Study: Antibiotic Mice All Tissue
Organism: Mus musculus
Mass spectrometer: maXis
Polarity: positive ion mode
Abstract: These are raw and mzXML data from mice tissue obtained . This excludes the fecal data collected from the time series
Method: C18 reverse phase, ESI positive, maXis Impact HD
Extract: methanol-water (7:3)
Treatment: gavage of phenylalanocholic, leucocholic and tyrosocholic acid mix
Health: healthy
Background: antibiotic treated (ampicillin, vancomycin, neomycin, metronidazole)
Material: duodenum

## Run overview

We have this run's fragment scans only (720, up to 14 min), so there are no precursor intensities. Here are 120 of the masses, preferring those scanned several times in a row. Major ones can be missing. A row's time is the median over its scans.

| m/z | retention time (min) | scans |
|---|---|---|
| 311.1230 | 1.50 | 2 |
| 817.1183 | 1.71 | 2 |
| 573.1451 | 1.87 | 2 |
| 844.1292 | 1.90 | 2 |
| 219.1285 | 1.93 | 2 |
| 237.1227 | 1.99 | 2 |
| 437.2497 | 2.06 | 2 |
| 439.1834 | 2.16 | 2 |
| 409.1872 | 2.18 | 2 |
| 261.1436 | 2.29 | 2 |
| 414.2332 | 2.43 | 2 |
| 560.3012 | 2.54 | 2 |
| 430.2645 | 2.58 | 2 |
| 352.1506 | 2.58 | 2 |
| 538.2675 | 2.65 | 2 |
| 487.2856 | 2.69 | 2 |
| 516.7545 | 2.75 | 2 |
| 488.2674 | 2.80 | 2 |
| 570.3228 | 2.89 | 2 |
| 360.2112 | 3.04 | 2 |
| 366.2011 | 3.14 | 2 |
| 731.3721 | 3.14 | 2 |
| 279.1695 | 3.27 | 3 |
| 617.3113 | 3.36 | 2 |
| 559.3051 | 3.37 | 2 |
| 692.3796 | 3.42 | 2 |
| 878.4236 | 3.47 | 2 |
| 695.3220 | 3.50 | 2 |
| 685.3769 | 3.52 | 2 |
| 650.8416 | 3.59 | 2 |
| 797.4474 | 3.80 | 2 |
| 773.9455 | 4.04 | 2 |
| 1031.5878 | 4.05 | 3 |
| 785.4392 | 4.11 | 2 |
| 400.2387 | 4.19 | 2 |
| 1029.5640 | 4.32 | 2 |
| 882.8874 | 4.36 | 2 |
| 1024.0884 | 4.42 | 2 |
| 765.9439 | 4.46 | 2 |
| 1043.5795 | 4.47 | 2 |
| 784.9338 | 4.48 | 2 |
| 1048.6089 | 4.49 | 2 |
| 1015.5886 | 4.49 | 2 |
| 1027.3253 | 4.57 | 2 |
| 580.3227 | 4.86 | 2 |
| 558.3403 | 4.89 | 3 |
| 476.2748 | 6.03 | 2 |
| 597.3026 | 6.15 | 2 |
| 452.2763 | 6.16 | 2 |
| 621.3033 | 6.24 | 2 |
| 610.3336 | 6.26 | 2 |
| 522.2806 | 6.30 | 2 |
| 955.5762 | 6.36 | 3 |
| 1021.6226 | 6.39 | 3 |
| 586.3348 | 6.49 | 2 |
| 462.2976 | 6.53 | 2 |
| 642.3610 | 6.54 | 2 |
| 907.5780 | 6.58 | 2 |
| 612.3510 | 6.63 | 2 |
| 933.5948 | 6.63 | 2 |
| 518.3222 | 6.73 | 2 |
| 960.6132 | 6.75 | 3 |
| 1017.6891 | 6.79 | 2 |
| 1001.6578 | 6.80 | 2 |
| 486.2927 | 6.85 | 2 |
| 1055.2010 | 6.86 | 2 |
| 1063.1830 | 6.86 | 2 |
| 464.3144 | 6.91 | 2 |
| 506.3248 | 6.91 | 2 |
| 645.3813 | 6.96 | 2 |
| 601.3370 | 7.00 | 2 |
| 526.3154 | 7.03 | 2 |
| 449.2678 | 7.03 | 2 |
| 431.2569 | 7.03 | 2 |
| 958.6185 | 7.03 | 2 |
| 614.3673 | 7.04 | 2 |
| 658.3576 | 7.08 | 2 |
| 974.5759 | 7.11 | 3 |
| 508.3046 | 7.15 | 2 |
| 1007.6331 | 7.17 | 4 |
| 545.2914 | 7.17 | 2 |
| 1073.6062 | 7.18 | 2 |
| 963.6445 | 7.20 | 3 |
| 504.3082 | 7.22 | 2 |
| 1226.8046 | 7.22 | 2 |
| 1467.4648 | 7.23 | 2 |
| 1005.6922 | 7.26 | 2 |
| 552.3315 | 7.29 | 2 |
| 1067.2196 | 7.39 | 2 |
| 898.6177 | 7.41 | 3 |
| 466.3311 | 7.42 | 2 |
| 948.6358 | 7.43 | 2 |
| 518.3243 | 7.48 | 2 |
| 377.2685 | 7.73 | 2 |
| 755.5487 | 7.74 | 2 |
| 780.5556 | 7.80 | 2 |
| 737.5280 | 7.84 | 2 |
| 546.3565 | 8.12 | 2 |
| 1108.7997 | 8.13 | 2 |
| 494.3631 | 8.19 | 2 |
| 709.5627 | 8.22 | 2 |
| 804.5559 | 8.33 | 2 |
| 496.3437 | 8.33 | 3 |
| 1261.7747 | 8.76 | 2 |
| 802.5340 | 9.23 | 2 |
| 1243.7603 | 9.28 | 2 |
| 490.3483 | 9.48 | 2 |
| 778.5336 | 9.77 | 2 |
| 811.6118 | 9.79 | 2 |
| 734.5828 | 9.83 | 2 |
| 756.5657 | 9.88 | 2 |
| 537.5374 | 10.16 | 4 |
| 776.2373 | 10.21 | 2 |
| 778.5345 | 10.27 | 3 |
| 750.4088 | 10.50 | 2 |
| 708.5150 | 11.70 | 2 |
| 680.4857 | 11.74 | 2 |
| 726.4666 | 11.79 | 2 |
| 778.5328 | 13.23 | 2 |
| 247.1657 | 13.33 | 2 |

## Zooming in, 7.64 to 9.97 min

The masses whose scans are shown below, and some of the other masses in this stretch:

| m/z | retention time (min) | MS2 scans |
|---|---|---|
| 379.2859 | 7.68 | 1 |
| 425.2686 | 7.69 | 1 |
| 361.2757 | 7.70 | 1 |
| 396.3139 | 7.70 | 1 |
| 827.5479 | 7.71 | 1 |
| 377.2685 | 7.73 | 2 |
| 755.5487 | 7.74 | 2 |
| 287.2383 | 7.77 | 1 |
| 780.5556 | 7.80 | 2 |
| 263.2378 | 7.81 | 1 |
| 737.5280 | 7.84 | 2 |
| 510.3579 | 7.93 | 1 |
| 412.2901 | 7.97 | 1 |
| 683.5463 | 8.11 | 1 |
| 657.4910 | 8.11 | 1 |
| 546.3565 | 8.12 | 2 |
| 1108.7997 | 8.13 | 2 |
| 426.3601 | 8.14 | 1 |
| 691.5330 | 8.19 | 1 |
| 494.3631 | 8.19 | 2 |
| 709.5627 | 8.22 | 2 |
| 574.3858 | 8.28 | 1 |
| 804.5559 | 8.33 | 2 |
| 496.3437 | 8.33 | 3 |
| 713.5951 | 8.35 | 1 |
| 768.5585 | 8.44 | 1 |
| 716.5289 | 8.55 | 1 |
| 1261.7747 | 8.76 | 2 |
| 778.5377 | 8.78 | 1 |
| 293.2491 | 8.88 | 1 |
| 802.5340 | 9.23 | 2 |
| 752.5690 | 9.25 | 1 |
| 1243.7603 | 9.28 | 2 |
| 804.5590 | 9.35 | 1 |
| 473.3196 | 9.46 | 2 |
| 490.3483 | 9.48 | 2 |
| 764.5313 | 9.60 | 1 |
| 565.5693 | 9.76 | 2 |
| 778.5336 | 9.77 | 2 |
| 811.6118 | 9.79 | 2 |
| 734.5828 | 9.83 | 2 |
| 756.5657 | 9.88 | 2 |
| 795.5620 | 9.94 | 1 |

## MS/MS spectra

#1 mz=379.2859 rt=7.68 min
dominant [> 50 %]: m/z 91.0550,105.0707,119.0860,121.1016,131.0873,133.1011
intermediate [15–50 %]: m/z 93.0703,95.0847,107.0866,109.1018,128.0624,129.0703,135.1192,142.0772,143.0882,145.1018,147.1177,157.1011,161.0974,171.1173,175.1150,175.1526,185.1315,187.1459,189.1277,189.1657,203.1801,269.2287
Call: Likely formula C23H38O4 ([M+H]+, ion C23H39O4+). Confidence 0.94. Class: Glycerolipids.
Assigned peaks:
  m/z 91.0550 C7H7+
  m/z 93.0703 C7H9+
  m/z 95.0847 C7H11+
  m/z 105.0707 C8H9+
  m/z 107.0866 C8H11+
  m/z 109.1018 C8H13+
  m/z 119.0860 C9H11+
  m/z 121.1016 C9H13+
  m/z 129.0703 C10H9+
  m/z 131.0873 C10H11+
  m/z 133.1011 C10H13+
  m/z 145.1018 C11H13+
  m/z 147.1177 C11H15+
  m/z 157.1011 C12H13+
  m/z 161.0974 C11H13O+
  m/z 171.1173 C13H15+
  m/z 185.1315 C14H17+
  m/z 187.1459 C14H19+
  m/z 189.1277 C13H17O+
  m/z 189.1657 C14H21+
  m/z 203.1801 C15H23+
  m/z 269.2287 C20H29+

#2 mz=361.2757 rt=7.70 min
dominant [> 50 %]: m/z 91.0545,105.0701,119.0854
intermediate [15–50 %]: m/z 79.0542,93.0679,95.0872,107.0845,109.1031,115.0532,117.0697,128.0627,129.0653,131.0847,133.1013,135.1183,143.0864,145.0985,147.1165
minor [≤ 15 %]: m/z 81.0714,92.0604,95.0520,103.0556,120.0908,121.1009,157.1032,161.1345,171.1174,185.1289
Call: Elutes with scan 1, and the two masses fit one molecule, C23H38O4, as [M+H]+ there and [M+H-H2O]+ here. So this ion is probably C23H37O3+.
Assigned peaks:
  m/z 79.0542 C6H7+
  m/z 81.0714 C6H9+
  m/z 91.0545 C7H7+
  m/z 93.0679 C7H9+
  m/z 95.0872 C7H11+
  m/z 103.0556 C8H7+
  m/z 105.0701 C8H9+
  m/z 107.0845 C8H11+
  m/z 115.0532 C9H7+
  m/z 117.0697 C9H9+
  m/z 119.0854 C9H11+
  m/z 121.1009 C9H13+
  m/z 131.0847 C10H11+
  m/z 133.1013 C10H13+
  m/z 135.1183 C10H15+
  m/z 143.0864 C11H11+
  m/z 147.1165 C11H15+
  m/z 171.1174 C13H15+
Chance of each structure for C23H36O3 [M+H]+:
  O-Arachidonoyl Glycidol, CCCCCC=CCC=CCC=CCC=CCCCC(=O)OCC1CO1 (17%)
  other (83%)

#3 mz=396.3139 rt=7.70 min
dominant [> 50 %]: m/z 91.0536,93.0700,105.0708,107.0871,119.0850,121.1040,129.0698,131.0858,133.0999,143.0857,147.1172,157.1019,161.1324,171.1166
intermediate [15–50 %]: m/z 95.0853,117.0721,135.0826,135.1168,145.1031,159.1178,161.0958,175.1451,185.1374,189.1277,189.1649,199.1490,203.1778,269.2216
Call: Appears at about the same time as scan 1, and the two masses fit one molecule, C23H38O4, as [M+H]+ there and [M+NH4]+ here. A weak lead: MG 20:4, C23H38O4, [M+NH4]+. Confidence 0.56.
Assigned peaks:
  m/z 91.0536 C7H7+
  m/z 93.0700 C7H9+
  m/z 95.0853 C7H11+
  m/z 105.0708 C8H9+
  m/z 107.0871 C8H11+
  m/z 119.0850 C9H11+
  m/z 129.0698 C10H9+
  m/z 131.0858 C10H11+
  m/z 133.0999 C10H13+
  m/z 135.1168 C10H15+
  m/z 143.0857 C11H11+
  m/z 147.1172 C11H15+
  m/z 157.1019 C12H13+
  m/z 159.1178 C12H15+
  m/z 161.0958 C11H13O+
  m/z 161.1324 C12H17+
  m/z 171.1166 C13H15+
  m/z 189.1277 C13H17O+
  m/z 189.1649 C14H21+
  m/z 199.1490 C15H19+
  m/z 203.1778 C15H23+

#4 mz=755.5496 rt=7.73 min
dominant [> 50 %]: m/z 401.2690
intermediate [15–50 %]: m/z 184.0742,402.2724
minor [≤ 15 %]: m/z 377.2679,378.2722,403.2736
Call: Candidate ion formulas, none certain: C46H75O8+ 0.16. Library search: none.

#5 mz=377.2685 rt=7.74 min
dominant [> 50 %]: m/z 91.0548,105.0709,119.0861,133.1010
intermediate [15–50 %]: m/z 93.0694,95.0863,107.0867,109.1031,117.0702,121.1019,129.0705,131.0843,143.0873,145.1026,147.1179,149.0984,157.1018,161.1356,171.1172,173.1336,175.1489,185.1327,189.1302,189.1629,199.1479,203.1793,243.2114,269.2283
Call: A weak lead: MG 18:2, C21H38O4, [M+Na]+. This ion alone may not settle the call. Confidence 0.65.
Assigned peaks:
  m/z 91.0548 C7H7+
  m/z 93.0694 C7H9+
  m/z 95.0863 C7H11+
  m/z 105.0709 C8H9+
  m/z 107.0867 C8H11+
  m/z 117.0702 C9H9+
  m/z 119.0861 C9H11+
  m/z 121.1019 C9H13+
  m/z 129.0705 C10H9+
  m/z 133.1010 C10H13+
  m/z 143.0873 C11H11+
  m/z 145.1026 C11H13+
  m/z 147.1179 C11H15+
  m/z 157.1018 C12H13+
  m/z 171.1172 C13H15+
  m/z 173.1336 C13H17+
  m/z 175.1489 C13H19+
  m/z 185.1327 C14H17+
  m/z 243.2114 C18H27+
  m/z 269.2283 C20H29+

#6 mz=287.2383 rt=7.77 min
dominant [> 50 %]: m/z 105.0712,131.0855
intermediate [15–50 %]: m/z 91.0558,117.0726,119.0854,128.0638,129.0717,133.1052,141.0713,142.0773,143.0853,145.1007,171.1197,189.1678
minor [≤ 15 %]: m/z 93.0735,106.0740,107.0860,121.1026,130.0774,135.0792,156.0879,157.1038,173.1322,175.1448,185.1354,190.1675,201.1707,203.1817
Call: The ion is C20H31O+. Confidence 1.00.
Assigned peaks:
  m/z 91.0558 C7H7+
  m/z 105.0712 C8H9+
  m/z 107.0860 C8H11+
  m/z 119.0854 C9H11+
  m/z 121.1026 C9H13+
  m/z 129.0717 C10H9+
  m/z 131.0855 C10H11+
  m/z 135.0792 C9H11O+
  m/z 141.0713 C11H9+
  m/z 143.0853 C11H11+
  m/z 145.1007 C11H13+
  m/z 173.1322 C13H17+
  m/z 203.1817 C15H23+ (loss of C5H8O)

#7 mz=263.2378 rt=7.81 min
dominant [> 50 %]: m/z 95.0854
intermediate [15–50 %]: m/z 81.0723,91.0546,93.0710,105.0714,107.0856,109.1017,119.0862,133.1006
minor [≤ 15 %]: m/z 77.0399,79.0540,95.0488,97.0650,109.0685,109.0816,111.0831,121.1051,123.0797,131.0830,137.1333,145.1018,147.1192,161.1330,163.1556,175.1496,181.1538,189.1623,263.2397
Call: The ion is C18H31O+. Confidence 1.00. Class: Fatty Acyls.
Assigned peaks:
  m/z 77.0399 C6H5+
  m/z 79.0540 C6H7+
  m/z 91.0546 C7H7+
  m/z 93.0710 C7H9+
  m/z 95.0488 C6H7O+
  m/z 95.0854 C7H11+
  m/z 97.0650 C6H9O+
  m/z 105.0714 C8H9+
  m/z 107.0856 C8H11+
  m/z 109.1017 C8H13+
  m/z 119.0862 C9H11+
  m/z 123.0797 C8H11O+
  m/z 133.1006 C10H13+
  m/z 137.1333 C10H17+
  m/z 161.1330 C12H17+
  m/z 175.1496 C13H19+ (loss of C5H12O)
  m/z 189.1623 C14H21+ (loss of C4H10O)
  m/z 263.2397 precursor

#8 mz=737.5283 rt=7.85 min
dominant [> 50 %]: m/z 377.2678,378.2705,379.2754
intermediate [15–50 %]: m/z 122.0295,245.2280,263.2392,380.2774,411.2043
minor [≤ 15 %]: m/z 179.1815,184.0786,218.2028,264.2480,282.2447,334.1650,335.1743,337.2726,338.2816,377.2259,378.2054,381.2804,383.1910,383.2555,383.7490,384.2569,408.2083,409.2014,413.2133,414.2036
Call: Ion formula probably C41H74N2O7P+. This scan alone may not settle the call. Confidence 0.68.
Assigned peaks:
  m/z 245.2280 C18H29+
  m/z 263.2392 C18H31O+
  m/z 282.2447 C17H32NO2+
  m/z 411.2043 C20H32N2O5P+
  m/z 413.2133 C21H34O6P+
  m/z 414.2036 C20H33NO6P+

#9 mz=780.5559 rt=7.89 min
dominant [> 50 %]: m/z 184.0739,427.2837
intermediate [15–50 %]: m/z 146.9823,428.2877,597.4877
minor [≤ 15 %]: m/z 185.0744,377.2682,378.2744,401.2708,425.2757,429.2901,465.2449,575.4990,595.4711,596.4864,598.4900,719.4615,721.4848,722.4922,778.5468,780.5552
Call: Lipid PC 36:5 (C44H78NO8P, [M+H]+); chains and positions are not fixed. Confidence 0.92.
Assigned peaks:
  m/z 146.9823 C4H4O4P+
  m/z 377.2682 C23H37O4+
  m/z 721.4848 C41H70O8P+ (loss of C3H9N)
  m/z 780.5552 precursor

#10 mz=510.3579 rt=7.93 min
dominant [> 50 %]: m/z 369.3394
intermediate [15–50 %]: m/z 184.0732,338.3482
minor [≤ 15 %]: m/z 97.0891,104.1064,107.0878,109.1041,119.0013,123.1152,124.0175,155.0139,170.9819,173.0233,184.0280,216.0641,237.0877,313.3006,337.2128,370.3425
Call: The ion is C25H53NO7P+. Confidence 1.00. Class: Glycerophospholipids.
Assigned peaks:
  m/z 104.1064 C5H14NO+
  m/z 123.1152 C9H15+
  m/z 184.0732 C5H15NO4P+
  m/z 237.0877 C9H18O5P+
  m/z 337.2128 C16H34O5P+
  m/z 369.3394 C23H45O3+

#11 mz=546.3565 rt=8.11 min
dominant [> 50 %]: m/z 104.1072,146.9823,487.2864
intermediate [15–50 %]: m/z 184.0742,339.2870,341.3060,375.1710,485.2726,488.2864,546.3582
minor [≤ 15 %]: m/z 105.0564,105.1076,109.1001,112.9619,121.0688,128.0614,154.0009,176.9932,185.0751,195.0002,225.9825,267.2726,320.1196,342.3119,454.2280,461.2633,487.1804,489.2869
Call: The ion is C26H54NNaO7P+. Confidence 1.00. Class: Glycerophospholipids.
Assigned peaks:
  m/z 104.1072 C5H14NO+
  m/z 320.1196 C11H24NNaO6P+
  m/z 341.3060 C21H41O3+
  m/z 461.2633 C21H43NaO7P+ (loss of C5H11N)
  m/z 546.3582 precursor

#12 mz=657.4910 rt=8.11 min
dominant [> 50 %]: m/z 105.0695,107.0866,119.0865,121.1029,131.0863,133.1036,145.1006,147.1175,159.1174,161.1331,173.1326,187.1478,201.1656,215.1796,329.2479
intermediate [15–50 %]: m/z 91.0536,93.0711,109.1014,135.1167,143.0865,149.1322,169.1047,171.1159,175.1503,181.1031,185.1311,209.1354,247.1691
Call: The ion is C44H65O4+. Confidence 0.95. Class: Fatty Acyls.
Assigned peaks:
  m/z 91.0536 C7H7+
  m/z 93.0711 C7H9+
  m/z 105.0695 C8H9+
  m/z 107.0866 C8H11+
  m/z 109.1014 C8H13+
  m/z 119.0865 C9H11+
  m/z 121.1029 C9H13+
  m/z 131.0863 C10H11+
  m/z 135.1167 C10H15+
  m/z 143.0865 C11H11+
  m/z 145.1006 C11H13+
  m/z 147.1175 C11H15+
  m/z 149.1322 C11H17+
  m/z 159.1174 C12H15+
  m/z 161.1331 C12H17+
  m/z 171.1159 C13H15+
  m/z 173.1326 C13H17+
  m/z 181.1031 C14H13+
  m/z 185.1311 C14H17+
  m/z 187.1478 C14H19+
  m/z 201.1656 C15H21+
  m/z 215.1796 C16H23+
  m/z 247.1691 C16H23O2+
  m/z 329.2479 C22H33O2+

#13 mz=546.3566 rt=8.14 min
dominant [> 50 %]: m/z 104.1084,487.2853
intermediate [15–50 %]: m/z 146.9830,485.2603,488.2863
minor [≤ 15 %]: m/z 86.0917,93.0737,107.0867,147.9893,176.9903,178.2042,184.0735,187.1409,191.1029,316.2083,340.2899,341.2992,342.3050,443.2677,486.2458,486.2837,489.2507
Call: A weak lead: LPC 18:0, C26H54NO7P, [M+Na]+. Confidence 0.52.
Assigned peaks:
  m/z 104.1084 C5H14NO+
  m/z 107.0867 C8H11+

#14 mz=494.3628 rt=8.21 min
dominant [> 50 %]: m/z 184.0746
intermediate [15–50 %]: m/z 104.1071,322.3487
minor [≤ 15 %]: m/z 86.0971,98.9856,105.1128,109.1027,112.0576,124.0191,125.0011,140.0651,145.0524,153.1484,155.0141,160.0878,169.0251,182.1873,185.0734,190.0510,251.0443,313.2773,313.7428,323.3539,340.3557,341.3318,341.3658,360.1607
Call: Likely formula C25H52NO6P ([M+H]+, ion C25H53NO6P+).

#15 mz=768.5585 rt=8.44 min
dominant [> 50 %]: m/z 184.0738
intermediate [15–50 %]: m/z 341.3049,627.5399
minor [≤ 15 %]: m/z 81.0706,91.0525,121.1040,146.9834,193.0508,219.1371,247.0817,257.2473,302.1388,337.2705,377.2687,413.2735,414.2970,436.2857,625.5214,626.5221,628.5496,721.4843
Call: Ion formula probably C43H79NO8P+. Confidence 0.88. Class: Glycerophospholipids.
Assigned peaks:
  m/z 81.0706 C6H9+
  m/z 91.0525 C7H7+
  m/z 146.9834 C4H4O4P+
  m/z 193.0508 C10H9O4+
  m/z 219.1371 C14H19O2+
  m/z 257.2473 C16H33O2+
  m/z 337.2705 C21H37O3+
  m/z 341.3049 C21H41O3+
  m/z 377.2687 C23H37O4+
  m/z 627.5399 C41H71O4+

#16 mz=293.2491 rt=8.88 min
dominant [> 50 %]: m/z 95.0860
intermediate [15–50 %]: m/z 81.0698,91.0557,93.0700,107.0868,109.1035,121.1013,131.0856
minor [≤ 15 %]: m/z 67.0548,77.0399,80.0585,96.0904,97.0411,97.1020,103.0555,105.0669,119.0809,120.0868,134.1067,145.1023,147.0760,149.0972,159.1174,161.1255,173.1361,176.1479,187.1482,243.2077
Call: Likely formula C19H32O2 ([M+H]+, ion C19H33O2+). Confidence 0.79.
Assigned peaks:
  m/z 67.0548 C5H7+
  m/z 77.0399 C6H5+
  m/z 81.0698 C6H9+
  m/z 91.0557 C7H7+
  m/z 93.0700 C7H9+
  m/z 95.0860 C7H11+
  m/z 97.1020 C7H13+
  m/z 103.0555 C8H7+
  m/z 107.0868 C8H11+
  m/z 121.1013 C9H13+
  m/z 131.0856 C10H11+
  m/z 145.1023 C11H13+
  m/z 149.0972 C10H13O+
  m/z 159.1174 C12H15+

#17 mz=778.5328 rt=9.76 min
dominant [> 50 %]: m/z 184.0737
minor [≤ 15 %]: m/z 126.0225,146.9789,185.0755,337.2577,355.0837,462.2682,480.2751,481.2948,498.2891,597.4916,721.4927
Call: Likely formula C44H76NO8P ([M+H]+, ion C44H77NO8P+). Confidence 0.76. Class: Glycerophospholipids.
Assigned peaks:
  m/z 480.2751 C22H43NO8P+

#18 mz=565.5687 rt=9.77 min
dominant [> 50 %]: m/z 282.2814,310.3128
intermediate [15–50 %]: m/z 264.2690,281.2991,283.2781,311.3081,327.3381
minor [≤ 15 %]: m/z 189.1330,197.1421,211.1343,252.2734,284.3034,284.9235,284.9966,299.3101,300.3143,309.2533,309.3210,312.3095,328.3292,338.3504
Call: Likely N-[2-(hexadecanoylamino)ethyl]octadecanamide, CCCCCCCCCCCCCCCCCC(=O)NCCNC(=O)CCCCCCCCCCCCCCC or a close isomer (C36H72N2O2, [M+H]+). Confidence 0.71.
Assigned peaks:
  m/z 264.2690 C18H34N+
  m/z 282.2814 C18H36NO+
  m/z 310.3128 C20H40NO+
  m/z 311.3081 C19H39N2O+
  m/z 327.3381 C20H43N2O+

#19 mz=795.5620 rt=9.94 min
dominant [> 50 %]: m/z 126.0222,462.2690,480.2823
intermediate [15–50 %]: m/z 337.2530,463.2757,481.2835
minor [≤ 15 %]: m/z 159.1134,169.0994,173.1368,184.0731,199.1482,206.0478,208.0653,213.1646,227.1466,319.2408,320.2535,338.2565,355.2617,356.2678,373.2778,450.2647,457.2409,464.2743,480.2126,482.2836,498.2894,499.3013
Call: Ion formula probably C44H80N2O8P+. This ion alone may not settle the call.

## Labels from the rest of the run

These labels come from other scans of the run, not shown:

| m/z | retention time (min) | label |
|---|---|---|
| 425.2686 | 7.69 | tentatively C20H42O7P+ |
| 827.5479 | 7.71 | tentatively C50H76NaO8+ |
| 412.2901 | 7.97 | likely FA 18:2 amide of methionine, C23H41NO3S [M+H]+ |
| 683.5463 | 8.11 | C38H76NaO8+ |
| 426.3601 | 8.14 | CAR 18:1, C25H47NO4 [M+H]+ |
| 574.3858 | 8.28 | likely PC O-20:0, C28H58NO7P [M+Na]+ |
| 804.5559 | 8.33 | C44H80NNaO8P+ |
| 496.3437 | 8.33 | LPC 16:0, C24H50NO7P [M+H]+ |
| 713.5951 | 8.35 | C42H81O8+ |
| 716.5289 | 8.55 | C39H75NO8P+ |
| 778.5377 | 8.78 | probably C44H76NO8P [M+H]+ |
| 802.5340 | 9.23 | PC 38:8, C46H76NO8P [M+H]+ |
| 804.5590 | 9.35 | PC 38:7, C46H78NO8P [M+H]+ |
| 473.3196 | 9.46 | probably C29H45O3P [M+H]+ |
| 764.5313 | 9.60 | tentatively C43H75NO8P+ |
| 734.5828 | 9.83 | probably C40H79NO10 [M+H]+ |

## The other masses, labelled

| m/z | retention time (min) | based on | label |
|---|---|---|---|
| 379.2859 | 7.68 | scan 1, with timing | probably [M+H]+ of the molecule that gives 396.3139 (tentatively MG 20:4) |
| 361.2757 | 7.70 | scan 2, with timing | probably [M+H-H2O]+ of the molecule that gives 396.3139 (tentatively MG 20:4) |
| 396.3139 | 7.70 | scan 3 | tentatively MG 20:4, C23H38O4 [M+NH4]+ |
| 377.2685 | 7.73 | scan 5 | tentatively MG 18:2, C21H38O4 [M+Na]+ |
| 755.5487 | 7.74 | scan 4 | no label |
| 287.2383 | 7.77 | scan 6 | C20H31O+ |
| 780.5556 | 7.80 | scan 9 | PC 36:5, C44H78NO8P [M+H]+ |
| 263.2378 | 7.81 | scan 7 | C18H31O+ |
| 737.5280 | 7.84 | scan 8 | tentatively C41H74N2O7P+ |
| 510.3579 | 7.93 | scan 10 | C25H53NO7P+ |
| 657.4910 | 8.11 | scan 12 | C44H65O4+ |
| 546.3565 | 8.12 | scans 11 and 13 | tentatively LPC 18:0, C26H54NO7P [M+Na]+ |
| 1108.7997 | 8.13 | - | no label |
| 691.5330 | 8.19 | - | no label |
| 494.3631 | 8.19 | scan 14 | probably C25H52NO6P [M+H]+ |
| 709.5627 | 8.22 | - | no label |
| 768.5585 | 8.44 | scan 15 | tentatively C43H79NO8P+ |
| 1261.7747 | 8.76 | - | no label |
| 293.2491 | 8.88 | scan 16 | probably C19H32O2 [M+H]+ |
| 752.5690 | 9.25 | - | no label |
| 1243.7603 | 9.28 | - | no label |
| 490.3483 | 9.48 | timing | probably [M+NH4]+ of the molecule that gives 473.3196 (C29H45O3P) |
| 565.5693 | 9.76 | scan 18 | likely N-[2-(hexadecanoylamino)ethyl]octadecanamide or an isomer, C36H72N2O2 [M+H]+, usually a lab contaminant |
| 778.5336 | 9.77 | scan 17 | probably C44H76NO8P [M+H]+ |
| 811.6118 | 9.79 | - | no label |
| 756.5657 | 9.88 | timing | probably [M+Na]+ of the molecule that gives 734.5828 (C40H79NO10) |
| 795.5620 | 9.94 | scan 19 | tentatively C44H80N2O8P+ |

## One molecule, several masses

- At 7.70 min, 3 masses probably come from one molecule, tentatively MG 20:4 (C23H38O4): 396.3139 [M+NH4]+, 379.2859 [M+H]+ and 361.2757 [M+H-H2O]+.
- At 9.46 min, 2 masses probably come from one molecule, C29H45O3P: 473.3196 [M+H]+ and 490.3483 [M+NH4]+.
- At 9.83 min, 2 masses probably come from one molecule, C40H79NO10: 734.5828 [M+H]+ and 756.5657 [M+Na]+.